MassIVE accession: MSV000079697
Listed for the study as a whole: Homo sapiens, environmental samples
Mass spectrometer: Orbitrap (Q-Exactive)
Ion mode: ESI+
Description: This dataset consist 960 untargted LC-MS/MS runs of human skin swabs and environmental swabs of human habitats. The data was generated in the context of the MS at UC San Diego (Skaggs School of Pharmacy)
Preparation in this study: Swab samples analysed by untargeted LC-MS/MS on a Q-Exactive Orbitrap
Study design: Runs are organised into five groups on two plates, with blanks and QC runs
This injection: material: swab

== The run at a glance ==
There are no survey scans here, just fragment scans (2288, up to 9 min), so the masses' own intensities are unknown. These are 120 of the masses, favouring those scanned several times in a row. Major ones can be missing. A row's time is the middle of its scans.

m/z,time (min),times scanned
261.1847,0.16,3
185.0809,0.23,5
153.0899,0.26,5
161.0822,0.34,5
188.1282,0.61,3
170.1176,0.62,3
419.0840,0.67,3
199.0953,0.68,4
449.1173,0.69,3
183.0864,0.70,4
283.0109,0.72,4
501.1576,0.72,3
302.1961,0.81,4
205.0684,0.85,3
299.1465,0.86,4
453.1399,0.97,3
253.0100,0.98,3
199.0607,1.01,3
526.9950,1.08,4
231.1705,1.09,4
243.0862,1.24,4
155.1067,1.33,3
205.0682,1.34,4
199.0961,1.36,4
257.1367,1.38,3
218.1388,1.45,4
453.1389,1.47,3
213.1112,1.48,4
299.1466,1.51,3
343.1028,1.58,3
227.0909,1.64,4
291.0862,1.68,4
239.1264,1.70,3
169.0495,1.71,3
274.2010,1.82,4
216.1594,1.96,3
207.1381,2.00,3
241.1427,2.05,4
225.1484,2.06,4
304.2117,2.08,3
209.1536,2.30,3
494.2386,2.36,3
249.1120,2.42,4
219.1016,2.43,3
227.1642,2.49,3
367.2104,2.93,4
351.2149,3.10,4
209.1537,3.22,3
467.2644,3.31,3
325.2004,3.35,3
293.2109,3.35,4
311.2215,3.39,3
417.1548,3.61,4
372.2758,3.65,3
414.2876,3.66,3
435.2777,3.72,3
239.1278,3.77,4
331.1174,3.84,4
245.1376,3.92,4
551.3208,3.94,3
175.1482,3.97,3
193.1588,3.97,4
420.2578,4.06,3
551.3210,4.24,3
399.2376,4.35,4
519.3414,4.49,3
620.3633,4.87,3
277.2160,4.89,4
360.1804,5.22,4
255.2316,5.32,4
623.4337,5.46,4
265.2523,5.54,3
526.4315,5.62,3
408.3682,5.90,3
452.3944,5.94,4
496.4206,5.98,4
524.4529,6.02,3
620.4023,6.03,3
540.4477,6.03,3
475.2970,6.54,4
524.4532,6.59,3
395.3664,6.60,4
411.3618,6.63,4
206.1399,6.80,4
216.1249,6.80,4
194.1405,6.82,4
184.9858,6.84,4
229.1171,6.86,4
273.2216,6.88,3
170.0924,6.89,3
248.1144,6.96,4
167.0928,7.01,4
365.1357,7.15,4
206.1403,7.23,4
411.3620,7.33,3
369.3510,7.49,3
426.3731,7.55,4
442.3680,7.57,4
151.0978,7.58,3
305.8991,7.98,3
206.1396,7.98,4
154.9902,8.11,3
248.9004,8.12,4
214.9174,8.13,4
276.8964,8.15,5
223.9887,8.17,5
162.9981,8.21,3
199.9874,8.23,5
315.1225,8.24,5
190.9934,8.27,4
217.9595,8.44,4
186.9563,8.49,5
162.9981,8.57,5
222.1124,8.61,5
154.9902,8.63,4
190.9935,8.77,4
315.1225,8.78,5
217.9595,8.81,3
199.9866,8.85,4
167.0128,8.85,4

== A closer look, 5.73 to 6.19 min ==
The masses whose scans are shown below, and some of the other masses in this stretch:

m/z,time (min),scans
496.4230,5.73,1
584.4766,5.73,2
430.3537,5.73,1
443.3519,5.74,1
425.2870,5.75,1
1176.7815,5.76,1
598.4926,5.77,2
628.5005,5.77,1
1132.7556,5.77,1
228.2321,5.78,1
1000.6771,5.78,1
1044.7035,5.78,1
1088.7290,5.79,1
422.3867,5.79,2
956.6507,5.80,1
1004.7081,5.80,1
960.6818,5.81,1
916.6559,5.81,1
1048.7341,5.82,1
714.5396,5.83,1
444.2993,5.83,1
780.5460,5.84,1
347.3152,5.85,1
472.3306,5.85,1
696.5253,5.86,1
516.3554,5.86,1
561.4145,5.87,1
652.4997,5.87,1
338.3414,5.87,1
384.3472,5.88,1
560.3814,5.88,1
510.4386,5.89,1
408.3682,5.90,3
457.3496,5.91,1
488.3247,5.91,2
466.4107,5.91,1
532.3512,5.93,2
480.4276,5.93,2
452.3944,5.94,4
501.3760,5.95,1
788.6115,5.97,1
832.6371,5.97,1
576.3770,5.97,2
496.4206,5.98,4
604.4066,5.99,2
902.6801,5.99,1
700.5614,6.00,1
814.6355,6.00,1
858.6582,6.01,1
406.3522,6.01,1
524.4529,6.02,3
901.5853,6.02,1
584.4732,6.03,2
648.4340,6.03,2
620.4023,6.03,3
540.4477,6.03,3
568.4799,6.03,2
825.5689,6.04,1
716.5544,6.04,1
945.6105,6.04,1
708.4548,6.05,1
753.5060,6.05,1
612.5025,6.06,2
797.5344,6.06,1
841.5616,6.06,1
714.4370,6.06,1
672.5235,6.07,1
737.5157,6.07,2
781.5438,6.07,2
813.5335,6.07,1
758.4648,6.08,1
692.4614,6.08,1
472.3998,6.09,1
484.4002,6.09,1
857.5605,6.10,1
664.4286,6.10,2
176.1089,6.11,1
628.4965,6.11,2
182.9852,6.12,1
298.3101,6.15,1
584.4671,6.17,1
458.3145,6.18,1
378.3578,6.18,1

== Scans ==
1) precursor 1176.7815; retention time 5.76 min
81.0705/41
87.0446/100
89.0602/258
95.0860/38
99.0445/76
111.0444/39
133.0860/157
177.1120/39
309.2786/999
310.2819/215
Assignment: Best ion formula, uncertain: C56H115NNaO22+. Another ion of the same compound would help confirm this.
Fragment ions: 81.0705 C6H9+; 87.0446 C4H7O2+; 89.0602 C4H9O2+; 99.0445 C5H7O2+; 133.0860 C6H13O3+; 309.2786 C20H37O2+

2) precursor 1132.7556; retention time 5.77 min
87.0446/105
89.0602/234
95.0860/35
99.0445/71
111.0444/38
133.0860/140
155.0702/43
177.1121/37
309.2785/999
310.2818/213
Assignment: By mass alone: 133.0860 C6H13O3+, 99.0445 C5H7O2+, 89.0602 C4H9O2+, 87.0446 C4H7O2+. Often a marker: 89.0602 (polyethylene glycol unit); isomers are possible. No formula scored well. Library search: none.

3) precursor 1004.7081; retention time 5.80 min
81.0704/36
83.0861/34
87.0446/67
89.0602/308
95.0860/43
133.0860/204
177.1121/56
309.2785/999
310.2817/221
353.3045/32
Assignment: By mass alone: 133.0860 C6H13O3+, 89.0602 C4H9O2+, 87.0446 C4H7O2+. Often a marker: 133.0860 (polyethylene glycol unit), 89.0602 (polyethylene glycol unit); isomers are possible. No formula scored well. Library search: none.

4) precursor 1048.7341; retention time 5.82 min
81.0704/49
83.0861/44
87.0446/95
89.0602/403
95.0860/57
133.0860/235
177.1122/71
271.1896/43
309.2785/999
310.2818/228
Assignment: Best ion formula, uncertain: C52H106NO19+.
Ranked candidates for C52H102O19 [M+NH4]+: CCCCCCCCC=CCCCCCCCC(=O)OCCOCCOCCOCCOCCOCCOCCOCCOCCOCCOCCOCCOCCOCCOCCOCCOCCO (in silico) 19%; other 81%
Fragment ions: 81.0704 C6H9+; 83.0861 C6H11+; 87.0446 C4H7O2+; 89.0602 C4H9O2+; 95.0860 C7H11+; 133.0860 C6H13O3+; 177.1122 C8H17O4+; 271.1896 C15H27O4+; 309.2785 C20H37O2+

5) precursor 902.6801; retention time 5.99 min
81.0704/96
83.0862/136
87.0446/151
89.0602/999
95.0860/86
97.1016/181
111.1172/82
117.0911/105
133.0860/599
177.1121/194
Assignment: Likely formula C46H92O15 ([M+NH4]+, ion C46H96NO15+).
Ranked candidates for C46H92O15 [M+NH4]+: CCCCCCCCC=CCCCCCCCCOCCOCCOCCOCCOCCOCCOCCOCCOCCOCCOCCOCCOCCOCCO (in silico) 7%; CCCCCCCCCCCCCCCCCCCC(=O)OCCOCCOCCOCCOCCOCCOCCOCCOCCOCCOCCOCCOCCO 6%; other 87%
Fragment ions: 81.0704 C6H9+; 83.0862 C6H11+; 87.0446 C4H7O2+; 89.0602 C4H9O2+; 95.0860 C7H11+; 97.1016 C7H13+; 111.1172 C8H15+; 117.0911 C6H13O2+; 133.0860 C6H13O3+; 177.1121 C8H17O4+

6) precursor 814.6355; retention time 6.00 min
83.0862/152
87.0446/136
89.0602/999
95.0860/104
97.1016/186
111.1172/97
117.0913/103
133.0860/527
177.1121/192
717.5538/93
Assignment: By mass alone: 133.0860 C6H13O3+, 117.0913 C6H13O2+, 111.1172 C8H15+, 97.1016 C7H13+, 95.0860 C7H11+, 89.0602 C4H9O2+, 87.0446 C4H7O2+, 83.0862 C6H11+. Often a marker: 133.0860 (polyethylene glycol unit), 89.0602 (polyethylene glycol unit); isomers are possible. No formula scored well. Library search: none.

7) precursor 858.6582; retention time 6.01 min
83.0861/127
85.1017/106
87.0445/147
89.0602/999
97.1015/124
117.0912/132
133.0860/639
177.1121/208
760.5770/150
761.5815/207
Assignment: By mass alone: 133.0860 C6H13O3+, 117.0912 C6H13O2+, 97.1015 C7H13+, 89.0602 C4H9O2+, 87.0445 C4H7O2+, 85.1017 C6H13+, 83.0861 C6H11+. Often a marker: 133.0860 (polyethylene glycol unit), 89.0602 (polyethylene glycol unit); isomers are possible. No formula scored well. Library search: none.

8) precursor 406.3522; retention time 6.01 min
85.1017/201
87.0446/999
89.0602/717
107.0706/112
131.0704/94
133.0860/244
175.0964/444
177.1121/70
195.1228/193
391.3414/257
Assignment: Ranked ion formulas (unconfirmed): C22H48NO5+ 0.90. The first would be C22H44O5 as [M+NH4]+. If C22H48NO5+: assigned ions: 195.1228 C8H19O5+, 175.0964 C8H15O4+, 131.0704 C6H11O3+, 107.0706 C4H11O3+, 87.0446 C4H7O2+, 85.1017 C6H13+. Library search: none.

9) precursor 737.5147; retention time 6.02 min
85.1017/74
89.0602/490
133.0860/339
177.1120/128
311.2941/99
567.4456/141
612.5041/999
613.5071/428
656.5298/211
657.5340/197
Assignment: By mass alone: 133.0860 C6H13O3+, 89.0602 C4H9O2+, 85.1017 C6H13+. Often a marker: 133.0860 (polyethylene glycol unit), 89.0602 (polyethylene glycol unit); isomers are possible. No formula scored well. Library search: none.

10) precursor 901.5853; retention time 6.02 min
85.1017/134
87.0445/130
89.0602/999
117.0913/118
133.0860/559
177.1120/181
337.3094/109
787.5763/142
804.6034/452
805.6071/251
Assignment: By mass alone: 133.0860 C6H13O3+, 117.0913 C6H13O2+, 89.0602 C4H9O2+, 87.0445 C4H7O2+, 85.1017 C6H13+. Often a marker: 133.0860 (polyethylene glycol unit), 89.0602 (polyethylene glycol unit); isomers are possible. No formula scored well. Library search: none.

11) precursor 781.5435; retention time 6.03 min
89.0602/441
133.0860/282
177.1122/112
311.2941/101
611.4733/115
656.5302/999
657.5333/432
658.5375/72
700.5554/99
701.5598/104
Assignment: By mass alone: 133.0860 C6H13O3+, 89.0602 C4H9O2+. Often a marker: 133.0860 (polyethylene glycol unit), 89.0602 (polyethylene glycol unit); isomers are possible. No formula scored well. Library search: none.

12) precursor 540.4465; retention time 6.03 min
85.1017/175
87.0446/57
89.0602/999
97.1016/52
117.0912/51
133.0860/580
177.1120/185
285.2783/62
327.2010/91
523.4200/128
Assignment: Tentatively CCCCCCCCCCCCCCOCCOCCOCCOCCOCCOCCOCCO or a related isomer (C28H58O8, [M+NH4]+). Likely class: Organooxygen compounds.
Fragment ions: 85.1017 C6H13+; 87.0446 C4H7O2+; 97.1016 C7H13+; 117.0912 C6H13O2+; 285.2783 C18H37O2+; 327.2010 C14H31O8+; 523.4200 C28H59O8+ (NH3 lost)

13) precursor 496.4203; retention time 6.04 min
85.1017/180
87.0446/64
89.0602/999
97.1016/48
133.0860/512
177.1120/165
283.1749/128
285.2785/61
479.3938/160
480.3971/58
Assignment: Tentatively 3,6,9,12,15,18-Hexaoxadotriacontan-1-ol, CCCCCCCCCCCCCCOCCOCCOCCOCCOCCOCCO or a related isomer (C26H54O7, [M+NH4]+). Likely class: Organooxygen compounds.
Fragment ions: 85.1017 C6H13+; 87.0446 C4H7O2+; 97.1016 C7H13+; 283.1749 C12H27O7+; 479.3938 C26H55O7+ (NH3 lost)

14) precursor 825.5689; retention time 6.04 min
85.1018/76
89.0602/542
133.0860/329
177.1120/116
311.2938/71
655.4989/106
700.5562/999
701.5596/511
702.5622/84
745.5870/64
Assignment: By mass alone: 133.0860 C6H13O3+, 89.0602 C4H9O2+, 85.1018 C6H13+. Often a marker: 133.0860 (polyethylene glycol unit), 89.0602 (polyethylene glycol unit); isomers are possible. No formula scored well. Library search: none.

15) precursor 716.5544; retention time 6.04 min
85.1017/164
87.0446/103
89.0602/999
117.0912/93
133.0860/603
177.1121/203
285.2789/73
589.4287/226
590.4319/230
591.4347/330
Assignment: Tentatively CCCCCCCCCCCCCCOCCOCCOCCOCCOCCOCCOCCOCCOCCOCCOCCO or a related isomer (C36H74O12, [M+NH4]+).
Ranked candidates for C36H74O12 [M+NH4]+: CCCCCCCCCCCCCCOCCOCCOCCOCCOCCOCCOCCOCCOCCOCCOCCO 38%; other 62%
Fragment ions: 85.1017 C6H13+; 87.0446 C4H7O2+; 89.0602 C4H9O2+; 117.0912 C6H13O2+; 133.0860 C6H13O3+; 177.1121 C8H17O4+; 285.2789 C18H37O2+

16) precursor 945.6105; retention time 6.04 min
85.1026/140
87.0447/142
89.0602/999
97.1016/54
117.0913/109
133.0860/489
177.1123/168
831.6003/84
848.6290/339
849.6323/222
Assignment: By mass alone: 133.0860 C6H13O3+, 117.0913 C6H13O2+, 97.1016 C7H13+, 89.0602 C4H9O2+, 87.0447 C4H7O2+. Often a marker: 133.0860 (polyethylene glycol unit), 89.0602 (polyethylene glycol unit); isomers are possible. No formula scored well. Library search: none.

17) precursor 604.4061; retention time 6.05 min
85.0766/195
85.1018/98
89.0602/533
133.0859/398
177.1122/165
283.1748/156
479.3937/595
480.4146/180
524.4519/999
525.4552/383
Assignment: Best ion formula, uncertain: C28H62NO10S+. The call may need more than this one scan.
Ranked candidates for C28H58O10S [M+NH4]+: CCCCCCCCCCCCCCCCOCCOCCOCCOCCOCCOCCOS(=O)(=O)O 36%; other 64%
Fragment ions: 85.1018 C6H13+; 89.0602 C4H9O2+; 133.0859 C6H13O3+; 177.1122 C8H17O4+; 283.1748 C12H27O7+; 479.3937 C26H55O7+

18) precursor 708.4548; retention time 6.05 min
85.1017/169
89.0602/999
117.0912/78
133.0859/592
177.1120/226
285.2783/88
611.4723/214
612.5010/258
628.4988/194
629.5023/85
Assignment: Likely formula C32H66O13S ([M+NH4]+, ion C32H70NO13S+). Likely class: Organic sulfuric acids and derivatives.
Ranked candidates for C32H66O13S [M+NH4]+: CCCCCCCCCCCCCCOCCOCCOCCOCCOCCOCCOCCOCCOCCOS(=O)(=O)O 50%; other 50%
Fragment ions: 85.1017 C6H13+; 89.0602 C4H9O2+; 117.0912 C6H13O2+; 133.0859 C6H13O3+; 177.1120 C8H17O4+; 285.2783 C18H37O2+; 611.4723 C32H67O10+ (H3NO3S lost)

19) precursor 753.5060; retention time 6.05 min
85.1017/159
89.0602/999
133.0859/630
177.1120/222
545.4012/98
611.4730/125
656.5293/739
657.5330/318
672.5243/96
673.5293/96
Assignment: By mass alone: 89.0602 C4H9O2+, 85.1017 C6H13+. Often a marker: 89.0602 (polyethylene glycol unit); isomers are possible. No formula scored well. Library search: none.

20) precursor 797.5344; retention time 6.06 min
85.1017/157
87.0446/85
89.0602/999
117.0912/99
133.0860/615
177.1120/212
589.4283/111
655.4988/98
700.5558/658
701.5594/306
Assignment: By mass alone: 133.0860 C6H13O3+, 117.0912 C6H13O2+, 89.0602 C4H9O2+, 87.0446 C4H7O2+, 85.1017 C6H13+. Often a marker: 133.0860 (polyethylene glycol unit), 89.0602 (polyethylene glycol unit); isomers are possible. No formula scored well. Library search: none.

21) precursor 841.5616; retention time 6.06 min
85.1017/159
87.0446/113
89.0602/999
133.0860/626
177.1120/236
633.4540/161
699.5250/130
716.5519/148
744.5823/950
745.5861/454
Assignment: By mass alone: 133.0860 C6H13O3+, 89.0602 C4H9O2+, 87.0446 C4H7O2+, 85.1017 C6H13+. Often a marker: 133.0860 (polyethylene glycol unit), 89.0602 (polyethylene glycol unit); isomers are possible. No formula scored well. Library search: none.

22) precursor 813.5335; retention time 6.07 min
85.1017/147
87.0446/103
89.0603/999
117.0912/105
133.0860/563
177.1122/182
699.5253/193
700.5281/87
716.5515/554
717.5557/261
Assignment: By mass alone: 133.0860 C6H13O3+, 117.0912 C6H13O2+, 89.0603 C4H9O2+, 87.0446 C4H7O2+, 85.1017 C6H13+. Often a marker: 133.0860 (polyethylene glycol unit), 89.0603 (polyethylene glycol unit); isomers are possible. No formula scored well. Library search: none.

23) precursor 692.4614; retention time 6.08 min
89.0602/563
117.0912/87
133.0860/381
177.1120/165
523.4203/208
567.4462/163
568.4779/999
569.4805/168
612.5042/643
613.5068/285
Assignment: Best ion formula, uncertain: C35H66NO12+. The call may need more than this one scan.

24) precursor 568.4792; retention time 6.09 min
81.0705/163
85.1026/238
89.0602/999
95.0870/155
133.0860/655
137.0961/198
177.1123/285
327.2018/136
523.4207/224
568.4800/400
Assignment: Best ion formula, uncertain: C30H66NO8+.
Ranked candidates for C30H62O8 [M+NH4]+: CCCCCCCCCCCCCCCCOCCOCCOCCOCCOCCOCCOCCO 29%; other 71%
Fragment ions: 81.0705 C6H9+; 137.0961 C9H13O+; 327.2018 C14H31O8+; 523.4207 C28H59O8+ (C2H7N lost); 568.4800 C30H66NO8+ (precursor)

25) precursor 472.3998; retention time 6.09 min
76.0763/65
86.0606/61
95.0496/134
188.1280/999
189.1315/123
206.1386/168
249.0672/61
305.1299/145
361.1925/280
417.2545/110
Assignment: Best ion formula, uncertain: C27H54NO5+.
Fragment ions: 76.0763 C3H10NO+; 86.0606 C4H8NO+; 95.0496 C6H7O+; 188.1280 C9H18NO3+; 206.1386 C9H20NO4+

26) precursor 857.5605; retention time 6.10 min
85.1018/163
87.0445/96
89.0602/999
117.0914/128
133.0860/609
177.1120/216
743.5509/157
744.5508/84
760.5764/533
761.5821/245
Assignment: By mass alone: 133.0860 C6H13O3+, 117.0914 C6H13O2+, 89.0602 C4H9O2+, 87.0445 C4H7O2+, 85.1018 C6H13+. Often a marker: 133.0860 (polyethylene glycol unit), 89.0602 (polyethylene glycol unit); isomers are possible. No formula scored well. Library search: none.

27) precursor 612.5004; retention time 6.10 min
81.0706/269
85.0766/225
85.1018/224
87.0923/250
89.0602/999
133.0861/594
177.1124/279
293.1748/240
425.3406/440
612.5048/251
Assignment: By mass alone: 133.0861 C6H13O3+, 89.0602 C4H9O2+, 87.0923 C4H11N2+, 85.1018 C6H13+, 85.0766 C4H9N2+, 81.0706 C6H9+. Often a marker: 133.0861 (polyethylene glycol unit), 89.0602 (polyethylene glycol unit); isomers are possible. No formula scored well. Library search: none.

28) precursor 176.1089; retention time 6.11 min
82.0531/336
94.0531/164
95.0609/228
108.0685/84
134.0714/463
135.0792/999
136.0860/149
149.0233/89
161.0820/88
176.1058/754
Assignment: No formula scored well. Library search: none.

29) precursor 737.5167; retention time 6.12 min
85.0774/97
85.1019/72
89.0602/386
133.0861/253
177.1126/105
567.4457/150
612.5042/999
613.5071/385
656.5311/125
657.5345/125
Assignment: By mass alone: 133.0861 C6H13O3+, 89.0602 C4H9O2+, 85.1019 C6H13+. Often a marker: 133.0861 (polyethylene glycol unit), 89.0602 (polyethylene glycol unit); isomers are possible. No formula scored well. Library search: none.

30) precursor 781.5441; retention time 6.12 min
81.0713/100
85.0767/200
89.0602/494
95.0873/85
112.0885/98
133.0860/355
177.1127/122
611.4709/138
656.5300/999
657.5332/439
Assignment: By mass alone: 133.0860 C6H13O3+, 89.0602 C4H9O2+, 85.0767 C4H9N2+. Often a marker: 133.0860 (polyethylene glycol unit), 89.0602 (polyethylene glycol unit); isomers are possible. No formula scored well. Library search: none.

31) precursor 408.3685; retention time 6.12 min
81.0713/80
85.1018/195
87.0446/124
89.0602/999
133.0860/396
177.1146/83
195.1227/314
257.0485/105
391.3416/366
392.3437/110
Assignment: Tentatively 2-[2-[2-(2-tetradecoxyethoxy)ethoxy]ethoxy]ethanol, CCCCCCCCCCCCCCOCCOCCOCCOCCO or a related isomer (C22H46O5, [M+NH4]+). Likely class: Organooxygen compounds.
Fragment ions: 85.1018 C6H13+; 87.0446 C4H7O2+; 195.1227 C8H19O5+; 391.3416 C22H47O5+ (NH3 lost)

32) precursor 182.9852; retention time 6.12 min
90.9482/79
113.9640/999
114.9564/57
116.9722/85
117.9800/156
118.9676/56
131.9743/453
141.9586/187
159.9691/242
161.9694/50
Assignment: Likely inorganic or metal-containing ion.

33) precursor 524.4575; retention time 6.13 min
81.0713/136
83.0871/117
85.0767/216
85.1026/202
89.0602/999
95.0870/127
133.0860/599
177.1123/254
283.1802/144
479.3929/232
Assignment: By mass alone: 133.0860 C6H13O3+, 89.0602 C4H9O2+, 85.0767 C4H9N2+. Often a marker: 133.0860 (polyethylene glycol unit), 89.0602 (polyethylene glycol unit); isomers are possible. No formula scored well. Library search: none.

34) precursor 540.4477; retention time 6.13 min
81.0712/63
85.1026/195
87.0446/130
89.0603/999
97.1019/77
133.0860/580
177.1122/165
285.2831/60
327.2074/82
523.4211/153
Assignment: Best ion formula, uncertain: C28H62NO8+. This scan alone may not settle the call.
Ranked candidates for C28H58O8 [M+NH4]+: CCCCCCCCCCCCCCOCCOCCOCCOCCOCCOCCOCCO 24%; other 76%
Fragment ions: 87.0446 C4H7O2+; 97.1019 C7H13+; 523.4211 C28H59O8+ (NH3 lost)

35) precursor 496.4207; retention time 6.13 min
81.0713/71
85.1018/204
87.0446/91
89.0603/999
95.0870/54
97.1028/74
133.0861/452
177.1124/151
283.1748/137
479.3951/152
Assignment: Tentatively 3,6,9,12,15,18-Hexaoxadotriacontan-1-ol, CCCCCCCCCCCCCCOCCOCCOCCOCCOCCOCCO or a related isomer (C26H54O7, [M+NH4]+). Likely class: Organooxygen compounds.
Fragment ions: 85.1018 C6H13+; 87.0446 C4H7O2+; 283.1748 C12H27O7+; 479.3951 C26H55O7+ (NH3 lost)

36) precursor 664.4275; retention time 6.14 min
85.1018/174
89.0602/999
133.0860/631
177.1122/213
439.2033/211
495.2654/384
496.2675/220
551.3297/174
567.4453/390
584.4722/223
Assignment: Likely formula C30H62O12S ([M+NH4]+, ion C30H66NO12S+). Likely class: Organic sulfuric acids and derivatives.
Ranked candidates for C30H62O12S [M+NH4]+: CCCCCCCCCCCCCCOCCOCCOCCOCCOCCOCCOCCOCCOS(=O)(=O)O 50%; other 50%
Fragment ions: 85.1018 C6H13+; 89.0602 C4H9O2+; 133.0860 C6H13O3+; 177.1122 C8H17O4+; 567.4453 C30H63O9+ (H3NO3S lost)

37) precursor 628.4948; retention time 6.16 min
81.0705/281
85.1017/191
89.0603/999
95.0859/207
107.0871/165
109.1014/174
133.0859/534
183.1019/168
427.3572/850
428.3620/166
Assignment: Best ion formula, uncertain: C39H66NO5+.
Fragment ions: 81.0705 C6H9+; 85.1017 C6H13+; 95.0859 C7H11+; 109.1014 C8H13+; 183.1019 C10H15O3+; 427.3572 C29H47O2+

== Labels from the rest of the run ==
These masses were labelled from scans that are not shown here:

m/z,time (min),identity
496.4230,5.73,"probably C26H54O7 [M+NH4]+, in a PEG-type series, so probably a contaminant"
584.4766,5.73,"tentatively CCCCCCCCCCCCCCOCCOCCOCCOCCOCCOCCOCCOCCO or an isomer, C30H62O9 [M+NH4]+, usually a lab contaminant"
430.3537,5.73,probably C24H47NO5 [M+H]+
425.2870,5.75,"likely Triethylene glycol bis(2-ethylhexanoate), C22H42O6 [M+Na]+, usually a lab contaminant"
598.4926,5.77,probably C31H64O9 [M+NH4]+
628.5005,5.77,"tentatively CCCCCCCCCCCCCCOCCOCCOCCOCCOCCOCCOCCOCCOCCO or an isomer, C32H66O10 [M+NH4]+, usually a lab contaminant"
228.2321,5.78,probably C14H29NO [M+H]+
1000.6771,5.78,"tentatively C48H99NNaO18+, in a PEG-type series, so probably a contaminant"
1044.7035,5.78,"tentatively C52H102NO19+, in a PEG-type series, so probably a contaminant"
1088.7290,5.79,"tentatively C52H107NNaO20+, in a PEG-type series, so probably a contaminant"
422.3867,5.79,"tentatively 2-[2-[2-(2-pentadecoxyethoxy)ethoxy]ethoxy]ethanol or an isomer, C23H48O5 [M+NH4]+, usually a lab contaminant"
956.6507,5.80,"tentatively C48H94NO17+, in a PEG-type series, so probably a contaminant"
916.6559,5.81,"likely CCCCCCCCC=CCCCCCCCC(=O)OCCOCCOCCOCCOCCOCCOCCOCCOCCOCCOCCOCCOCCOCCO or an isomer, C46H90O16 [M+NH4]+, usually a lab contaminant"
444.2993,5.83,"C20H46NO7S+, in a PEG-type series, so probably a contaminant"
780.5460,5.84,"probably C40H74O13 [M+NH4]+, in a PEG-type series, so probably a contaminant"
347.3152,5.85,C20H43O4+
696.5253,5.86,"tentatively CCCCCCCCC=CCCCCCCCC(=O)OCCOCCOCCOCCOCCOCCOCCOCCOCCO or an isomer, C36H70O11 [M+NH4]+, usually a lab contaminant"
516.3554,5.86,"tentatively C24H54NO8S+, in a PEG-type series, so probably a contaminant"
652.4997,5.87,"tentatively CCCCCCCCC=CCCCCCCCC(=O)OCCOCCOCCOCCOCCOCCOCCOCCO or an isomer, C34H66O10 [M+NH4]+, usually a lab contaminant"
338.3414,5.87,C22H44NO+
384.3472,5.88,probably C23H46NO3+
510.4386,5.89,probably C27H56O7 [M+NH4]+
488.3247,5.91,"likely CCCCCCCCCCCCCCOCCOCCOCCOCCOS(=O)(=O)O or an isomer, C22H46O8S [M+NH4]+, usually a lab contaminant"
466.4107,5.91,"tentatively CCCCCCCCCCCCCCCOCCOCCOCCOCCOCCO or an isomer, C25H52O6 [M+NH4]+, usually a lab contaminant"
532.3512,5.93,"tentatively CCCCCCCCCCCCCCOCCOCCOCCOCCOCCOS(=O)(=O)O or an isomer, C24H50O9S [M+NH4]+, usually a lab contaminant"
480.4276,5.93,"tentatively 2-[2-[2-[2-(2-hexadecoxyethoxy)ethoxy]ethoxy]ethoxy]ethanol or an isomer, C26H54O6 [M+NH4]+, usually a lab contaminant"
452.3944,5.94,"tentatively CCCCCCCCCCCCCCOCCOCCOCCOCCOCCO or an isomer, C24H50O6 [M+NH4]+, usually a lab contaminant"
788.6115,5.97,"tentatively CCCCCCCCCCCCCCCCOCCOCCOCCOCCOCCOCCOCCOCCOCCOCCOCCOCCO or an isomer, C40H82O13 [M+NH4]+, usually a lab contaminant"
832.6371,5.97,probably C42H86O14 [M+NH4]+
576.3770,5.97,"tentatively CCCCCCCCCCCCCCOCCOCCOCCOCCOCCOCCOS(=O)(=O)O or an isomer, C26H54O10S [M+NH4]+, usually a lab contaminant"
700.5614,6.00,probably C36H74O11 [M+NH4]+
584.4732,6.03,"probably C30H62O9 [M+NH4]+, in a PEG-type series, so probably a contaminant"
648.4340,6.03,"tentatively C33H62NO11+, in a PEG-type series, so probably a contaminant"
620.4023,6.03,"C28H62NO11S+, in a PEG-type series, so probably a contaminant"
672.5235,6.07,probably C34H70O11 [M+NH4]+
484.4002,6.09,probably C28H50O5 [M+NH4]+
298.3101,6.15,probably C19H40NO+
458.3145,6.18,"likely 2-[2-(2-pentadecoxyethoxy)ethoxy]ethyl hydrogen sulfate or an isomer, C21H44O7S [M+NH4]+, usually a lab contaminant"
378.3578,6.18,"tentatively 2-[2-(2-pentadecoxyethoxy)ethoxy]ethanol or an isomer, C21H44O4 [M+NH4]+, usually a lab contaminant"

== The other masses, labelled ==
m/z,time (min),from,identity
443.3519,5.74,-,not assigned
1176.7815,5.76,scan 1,"tentatively C56H115NNaO22+, in a PEG-type series, so probably a contaminant"
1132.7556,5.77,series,"likely an ethoxylated polymer, one of a series with steps of C2H4O"
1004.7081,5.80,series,"likely an ethoxylated polymer, one of a series with steps of C2H4O"
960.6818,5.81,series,"likely an ethoxylated polymer, one of a series with steps of C2H4O"
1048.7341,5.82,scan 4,"tentatively C52H106NO19+, in a PEG-type series, so probably a contaminant"
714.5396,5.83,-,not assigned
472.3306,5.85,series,"likely an ethoxylated polymer, one of a series with steps of C2H4O"
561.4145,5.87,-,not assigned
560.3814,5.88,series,"likely an ethoxylated polymer, one of a series with steps of C2H4O"
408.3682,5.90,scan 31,"tentatively 2-[2-[2-(2-tetradecoxyethoxy)ethoxy]ethoxy]ethanol or an isomer, C22H46O5 [M+NH4]+, usually a lab contaminant"
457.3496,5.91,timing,"probably [M+Na]+ of the molecule that gives 452.3944 (tentatively CCCCCCCCCCCCCCOCCOCCOCCOCCOCCO or an isomer), usually a lab contaminant"
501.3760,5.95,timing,"probably [M+Na]+ of the molecule that gives 496.4206 (tentatively 3,6,9,12,15,18-Hexaoxadotriacontan-1-ol or an isomer), usually a lab contaminant"
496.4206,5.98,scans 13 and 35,"tentatively 3,6,9,12,15,18-Hexaoxadotriacontan-1-ol or an isomer, C26H54O7 [M+NH4]+, usually a lab contaminant"
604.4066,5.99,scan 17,"tentatively C28H62NO10S+, in a PEG-type series, so probably a contaminant"
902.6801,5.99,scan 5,probably C46H92O15 [M+NH4]+
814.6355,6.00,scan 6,not assigned
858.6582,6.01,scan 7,not assigned
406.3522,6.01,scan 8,not assigned
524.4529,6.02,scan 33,not assigned
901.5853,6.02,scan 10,not assigned
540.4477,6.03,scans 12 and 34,"tentatively CCCCCCCCCCCCCCOCCOCCOCCOCCOCCOCCOCCO or an isomer, C28H58O8 [M+NH4]+, usually a lab contaminant"
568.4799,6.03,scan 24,tentatively C30H66NO8+
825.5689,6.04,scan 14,not assigned
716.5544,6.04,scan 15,"tentatively CCCCCCCCCCCCCCOCCOCCOCCOCCOCCOCCOCCOCCOCCOCCOCCO or an isomer, C36H74O12 [M+NH4]+, usually a lab contaminant"
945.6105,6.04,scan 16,not assigned
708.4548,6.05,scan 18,"probably C32H66O13S [M+NH4]+, in a PEG-type series, so probably a contaminant"
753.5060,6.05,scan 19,not assigned
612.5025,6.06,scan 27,not assigned
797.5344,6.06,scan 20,not assigned
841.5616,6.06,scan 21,not assigned
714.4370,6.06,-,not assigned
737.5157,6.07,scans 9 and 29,not assigned
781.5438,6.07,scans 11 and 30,not assigned
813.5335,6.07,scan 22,not assigned
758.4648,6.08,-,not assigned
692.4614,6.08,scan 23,"tentatively C35H66NO12+, in a PEG-type series, so probably a contaminant"
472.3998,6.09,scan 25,tentatively C27H54NO5+
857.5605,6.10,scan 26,not assigned
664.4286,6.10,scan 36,"probably C30H62O12S [M+NH4]+, in a PEG-type series, so probably a contaminant"
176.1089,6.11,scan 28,not assigned
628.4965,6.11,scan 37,tentatively C39H66NO5+
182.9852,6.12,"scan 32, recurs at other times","probably an inorganic or metal-containing ion (perhaps background, or a peak's tail)"
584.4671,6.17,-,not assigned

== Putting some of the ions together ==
- At 5.94 min, 2 masses probably come from one molecule, tentatively CCCCCCCCCCCCCCOCCOCCOCCOCCOCCO or an isomer (C24H50O6), usually a lab contaminant: 452.3944 [M+NH4]+ and 457.3496 [M+Na]+.
- At 5.98 min, 2 masses probably come from one molecule, tentatively 3,6,9,12,15,18-Hexaoxadotriacontan-1-ol or an isomer (C26H54O7), usually a lab contaminant: 496.4206 [M+NH4]+ and 501.3760 [M+Na]+.